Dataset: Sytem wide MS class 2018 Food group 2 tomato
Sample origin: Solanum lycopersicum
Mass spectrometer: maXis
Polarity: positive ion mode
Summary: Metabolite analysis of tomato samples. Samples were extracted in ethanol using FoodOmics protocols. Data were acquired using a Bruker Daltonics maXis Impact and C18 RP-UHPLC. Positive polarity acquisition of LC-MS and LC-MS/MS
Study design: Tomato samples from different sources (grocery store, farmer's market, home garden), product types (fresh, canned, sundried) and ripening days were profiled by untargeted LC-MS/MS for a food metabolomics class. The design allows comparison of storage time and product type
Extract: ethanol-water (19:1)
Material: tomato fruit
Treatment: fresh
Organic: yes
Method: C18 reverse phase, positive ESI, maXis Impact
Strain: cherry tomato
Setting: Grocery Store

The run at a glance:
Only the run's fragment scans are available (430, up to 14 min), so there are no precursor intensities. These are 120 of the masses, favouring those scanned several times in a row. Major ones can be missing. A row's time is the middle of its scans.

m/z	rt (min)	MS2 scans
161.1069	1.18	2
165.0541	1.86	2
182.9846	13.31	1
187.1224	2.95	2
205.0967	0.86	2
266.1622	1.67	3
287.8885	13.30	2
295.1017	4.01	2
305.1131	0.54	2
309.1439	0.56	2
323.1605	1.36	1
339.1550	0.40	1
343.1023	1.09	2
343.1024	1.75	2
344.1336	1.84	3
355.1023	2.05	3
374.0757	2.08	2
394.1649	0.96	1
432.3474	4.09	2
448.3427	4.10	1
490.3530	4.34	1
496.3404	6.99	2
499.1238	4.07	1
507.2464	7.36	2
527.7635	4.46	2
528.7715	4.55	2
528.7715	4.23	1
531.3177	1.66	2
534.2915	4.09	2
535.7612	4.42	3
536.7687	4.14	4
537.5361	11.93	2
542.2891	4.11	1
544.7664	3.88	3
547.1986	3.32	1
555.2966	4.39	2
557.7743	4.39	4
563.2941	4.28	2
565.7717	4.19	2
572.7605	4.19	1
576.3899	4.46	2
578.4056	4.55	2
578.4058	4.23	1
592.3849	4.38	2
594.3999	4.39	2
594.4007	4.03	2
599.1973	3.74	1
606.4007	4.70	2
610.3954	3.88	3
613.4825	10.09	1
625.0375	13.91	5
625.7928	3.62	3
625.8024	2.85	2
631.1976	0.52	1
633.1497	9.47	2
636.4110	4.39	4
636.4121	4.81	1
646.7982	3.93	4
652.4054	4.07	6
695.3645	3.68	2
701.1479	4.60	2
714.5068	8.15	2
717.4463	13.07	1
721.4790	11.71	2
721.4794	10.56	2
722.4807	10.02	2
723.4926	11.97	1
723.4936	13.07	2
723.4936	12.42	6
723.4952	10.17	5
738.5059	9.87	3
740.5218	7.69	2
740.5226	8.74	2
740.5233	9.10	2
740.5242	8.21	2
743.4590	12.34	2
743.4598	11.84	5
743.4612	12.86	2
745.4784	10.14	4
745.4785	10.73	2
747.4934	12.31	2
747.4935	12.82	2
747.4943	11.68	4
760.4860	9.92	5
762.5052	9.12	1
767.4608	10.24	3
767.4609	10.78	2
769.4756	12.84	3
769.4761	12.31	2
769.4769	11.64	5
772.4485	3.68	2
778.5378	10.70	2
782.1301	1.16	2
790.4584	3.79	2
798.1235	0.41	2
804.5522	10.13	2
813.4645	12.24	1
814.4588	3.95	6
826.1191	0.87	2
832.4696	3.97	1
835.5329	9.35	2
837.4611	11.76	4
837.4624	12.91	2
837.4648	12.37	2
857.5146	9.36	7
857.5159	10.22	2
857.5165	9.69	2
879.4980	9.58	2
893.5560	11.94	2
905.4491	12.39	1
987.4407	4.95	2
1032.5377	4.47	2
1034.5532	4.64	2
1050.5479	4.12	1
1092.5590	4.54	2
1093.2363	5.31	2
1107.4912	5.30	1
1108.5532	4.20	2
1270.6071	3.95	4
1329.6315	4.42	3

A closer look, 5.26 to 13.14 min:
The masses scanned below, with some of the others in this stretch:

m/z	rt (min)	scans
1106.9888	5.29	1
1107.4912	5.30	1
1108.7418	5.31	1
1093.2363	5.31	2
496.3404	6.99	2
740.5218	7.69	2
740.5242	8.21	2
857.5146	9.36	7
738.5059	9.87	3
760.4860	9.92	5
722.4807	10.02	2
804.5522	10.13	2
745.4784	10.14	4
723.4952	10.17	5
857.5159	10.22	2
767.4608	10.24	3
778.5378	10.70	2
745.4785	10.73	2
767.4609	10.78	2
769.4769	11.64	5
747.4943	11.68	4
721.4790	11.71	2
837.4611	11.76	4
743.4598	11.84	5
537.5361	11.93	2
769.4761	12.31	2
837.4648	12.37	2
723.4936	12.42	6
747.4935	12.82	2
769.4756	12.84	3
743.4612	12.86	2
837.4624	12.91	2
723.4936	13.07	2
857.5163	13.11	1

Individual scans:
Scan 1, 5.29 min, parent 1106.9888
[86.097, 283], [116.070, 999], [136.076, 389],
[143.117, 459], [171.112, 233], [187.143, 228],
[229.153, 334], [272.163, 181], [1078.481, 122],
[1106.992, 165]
Fragments with one fitting formula: 136.076 C8H10NO+, 116.070 C5H10NO2+, 86.097 C5H12N+. Commonly read as 136.076 (tyrosine immonium), 86.097 (leucine or isoleucine immonium), though other structures fit. Formula: undetermined. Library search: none.

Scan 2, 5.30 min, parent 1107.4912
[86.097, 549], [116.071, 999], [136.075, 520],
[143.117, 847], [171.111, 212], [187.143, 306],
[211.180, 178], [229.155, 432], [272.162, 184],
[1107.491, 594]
Fragments with one fitting formula: 116.071 C5H10NO2+, 86.097 C5H12N+. Commonly read as 86.097 (leucine or isoleucine immonium), though other structures fit. Formula: undetermined. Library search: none.

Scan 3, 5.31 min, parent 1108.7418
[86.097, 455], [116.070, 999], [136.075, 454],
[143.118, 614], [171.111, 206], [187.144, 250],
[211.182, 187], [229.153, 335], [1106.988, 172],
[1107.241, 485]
Fragments with one fitting formula: 116.070 C5H10NO2+, 86.097 C5H12N+. Commonly read as 86.097 (leucine or isoleucine immonium), though other structures fit. Formula: undetermined. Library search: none.

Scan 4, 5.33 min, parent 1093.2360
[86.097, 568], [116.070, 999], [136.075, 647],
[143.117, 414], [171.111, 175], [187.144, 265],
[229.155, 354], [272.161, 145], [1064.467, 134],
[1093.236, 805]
Fragments with one fitting formula: 116.070 C5H10NO2+, 86.097 C5H12N+. Commonly read as 86.097 (leucine or isoleucine immonium), though other structures fit. Formula: undetermined. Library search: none.

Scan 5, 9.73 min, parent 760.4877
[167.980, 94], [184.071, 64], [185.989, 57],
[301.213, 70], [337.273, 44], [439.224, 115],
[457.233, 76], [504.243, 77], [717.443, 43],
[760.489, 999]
The ion is best explained as C43H71NO8P+.
Peak formulas, by exact mass: 301.213 C20H29O2+; 337.273 C21H37O3+; 439.224 C23H36O6P+; 457.233 C23H38O7P+; 717.443 C41H66O8P+ (loss of C2H5N); 760.489 C43H71NO8P+ (precursor)

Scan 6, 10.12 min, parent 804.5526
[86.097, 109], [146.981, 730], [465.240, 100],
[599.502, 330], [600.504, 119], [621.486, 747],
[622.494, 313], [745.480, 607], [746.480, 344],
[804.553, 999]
The ion is C44H80NNaO8P+. Estimated probability 0.98. Class: Glycerophospholipids.
Peak formulas, by exact mass: 86.097 C5H12N+; 146.981 C2H5NaO4P+; 465.240 C25H38O6P+; 745.480 C41H71NaO8P+ (loss of C3H9N); 804.553 C44H80NNaO8P+ (precursor)

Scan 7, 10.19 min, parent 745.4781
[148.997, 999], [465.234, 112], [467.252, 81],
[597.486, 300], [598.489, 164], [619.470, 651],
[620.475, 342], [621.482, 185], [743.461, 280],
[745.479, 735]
Likely formula C41H71O8P ([M+Na]+, ion C41H71NaO8P+). Estimated probability 0.94. Class: Glycerophospholipids.
Peak formulas, by exact mass: 148.997 C2H7NaO4P+; 465.234 C23H39NaO6P+; 621.482 C39H66NaO4+ (loss of C2H5O4P); 745.479 C41H71NaO8P+ (precursor)

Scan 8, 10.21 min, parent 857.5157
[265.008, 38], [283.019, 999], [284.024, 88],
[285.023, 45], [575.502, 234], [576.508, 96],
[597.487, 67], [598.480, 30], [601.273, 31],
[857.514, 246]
Likely formula C43H79O13P ([M+Na]+, ion C43H79NaO13P+). Estimated probability 0.99.

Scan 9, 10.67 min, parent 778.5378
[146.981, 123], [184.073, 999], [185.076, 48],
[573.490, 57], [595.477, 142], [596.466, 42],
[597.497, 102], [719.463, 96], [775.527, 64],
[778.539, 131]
Lipid PC 36:6 (C44H76NO8P, [M+H]+); chains and positions are not fixed. Estimated probability 0.98.
Peak formulas, by exact mass: 184.073 C5H15NO4P+; 719.463 C41H68O8P+ (loss of C3H9N); 778.539 C44H77NO8P+ (precursor)

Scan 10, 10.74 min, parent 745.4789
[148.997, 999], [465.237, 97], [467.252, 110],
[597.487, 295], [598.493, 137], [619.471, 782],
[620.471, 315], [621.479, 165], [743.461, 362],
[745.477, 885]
Likely formula C41H71O8P ([M+Na]+, ion C41H71NaO8P+). Estimated probability 0.95.
Peak formulas, by exact mass: 148.997 C2H7NaO4P+; 745.477 C41H71NaO8P+ (precursor)

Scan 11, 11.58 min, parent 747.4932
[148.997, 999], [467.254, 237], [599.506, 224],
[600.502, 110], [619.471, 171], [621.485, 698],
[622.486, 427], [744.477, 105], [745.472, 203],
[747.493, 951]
Likely formula C41H73O8P ([M+Na]+, ion C41H73NaO8P+). Estimated probability 0.96. Class: Glycerophospholipids.
Peak formulas, by exact mass: 148.997 C2H7NaO4P+; 599.506 C39H67O4+ (loss of C2H6NaO4P); 747.493 C41H73NaO8P+ (precursor)

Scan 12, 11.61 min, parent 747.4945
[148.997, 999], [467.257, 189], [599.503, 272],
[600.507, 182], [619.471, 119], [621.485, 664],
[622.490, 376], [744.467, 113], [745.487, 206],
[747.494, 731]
Likely formula C41H73O8P ([M+Na]+, ion C41H73NaO8P+). Estimated probability 0.97.
Peak formulas, by exact mass: 148.997 C2H7NaO4P+

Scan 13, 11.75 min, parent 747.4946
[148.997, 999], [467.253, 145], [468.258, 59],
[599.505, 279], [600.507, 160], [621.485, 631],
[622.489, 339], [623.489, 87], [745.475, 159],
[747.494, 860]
Likely formula C41H73O8P ([M+Na]+, ion C41H73NaO8P+). Estimated probability 0.98.
Peak formulas, by exact mass: 148.997 C2H7NaO4P+; 599.505 C39H67O4+ (loss of C2H6NaO4P); 747.494 C41H73NaO8P+ (precursor)

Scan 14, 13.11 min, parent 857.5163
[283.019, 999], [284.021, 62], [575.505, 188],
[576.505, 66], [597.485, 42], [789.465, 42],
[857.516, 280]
Likely formula C43H79O13P ([M+Na]+, ion C43H79NaO13P+). Estimated probability 0.99.
Peak formulas, by exact mass: 575.505 C37H67O4+; 857.516 C43H79NaO13P+ (precursor)

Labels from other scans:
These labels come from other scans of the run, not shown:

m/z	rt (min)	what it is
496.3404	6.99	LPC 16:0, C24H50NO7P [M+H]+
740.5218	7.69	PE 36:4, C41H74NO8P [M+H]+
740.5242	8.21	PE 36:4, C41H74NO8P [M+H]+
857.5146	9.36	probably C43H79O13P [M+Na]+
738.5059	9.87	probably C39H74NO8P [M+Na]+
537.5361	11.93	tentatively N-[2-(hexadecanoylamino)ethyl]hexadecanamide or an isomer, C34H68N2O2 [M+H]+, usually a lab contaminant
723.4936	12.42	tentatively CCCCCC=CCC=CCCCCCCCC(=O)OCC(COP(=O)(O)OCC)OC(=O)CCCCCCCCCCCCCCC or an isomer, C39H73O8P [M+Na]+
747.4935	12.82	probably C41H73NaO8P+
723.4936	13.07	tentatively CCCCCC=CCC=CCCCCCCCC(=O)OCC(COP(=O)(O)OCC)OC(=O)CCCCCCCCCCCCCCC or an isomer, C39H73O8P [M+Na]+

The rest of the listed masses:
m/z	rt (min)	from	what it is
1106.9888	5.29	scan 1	not assigned
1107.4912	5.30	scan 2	not assigned
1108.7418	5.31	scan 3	not assigned
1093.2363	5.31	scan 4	not assigned
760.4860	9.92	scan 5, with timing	C43H71NO8P+, though it may just be [M+2Na-H]+ of the molecule that gives 738.5059 (C39H74NO8P)
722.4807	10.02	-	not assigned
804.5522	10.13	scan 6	C44H80NNaO8P+
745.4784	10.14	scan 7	probably C41H71O8P [M+Na]+
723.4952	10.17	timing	probably [M+H]+ of the molecule that gives 745.4784 (C41H71O8P)
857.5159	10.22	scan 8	probably C43H79O13P [M+Na]+
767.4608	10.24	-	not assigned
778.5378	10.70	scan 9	PC 36:6, C44H76NO8P [M+H]+
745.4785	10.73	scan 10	probably C41H71O8P [M+Na]+
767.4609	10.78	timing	probably [M+2Na-H]+ of the molecule that gives 745.4785 (C41H71O8P)
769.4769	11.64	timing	probably [M+2Na-H]+ of the molecule that gives 747.4943 (C41H73O8P)
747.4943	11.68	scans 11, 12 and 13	probably C41H73O8P [M+Na]+
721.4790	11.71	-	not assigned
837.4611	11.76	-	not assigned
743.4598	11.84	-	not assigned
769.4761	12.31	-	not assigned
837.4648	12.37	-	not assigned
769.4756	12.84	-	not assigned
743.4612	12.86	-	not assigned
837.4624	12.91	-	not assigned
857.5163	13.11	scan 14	probably C43H79O13P [M+Na]+

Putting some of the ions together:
- At 10.14 min, 2 masses probably come from one molecule, C41H71O8P: 745.4784 [M+Na]+ and 723.4952 [M+H]+.
- At 10.73 min, 2 masses probably come from one molecule, C41H71O8P: 745.4785 [M+Na]+ and 767.4609 [M+2Na-H]+.
- At 11.68 min, 2 masses probably come from one molecule, C41H73O8P: 747.4943 [M+Na]+ and 769.4769 [M+2Na-H]+.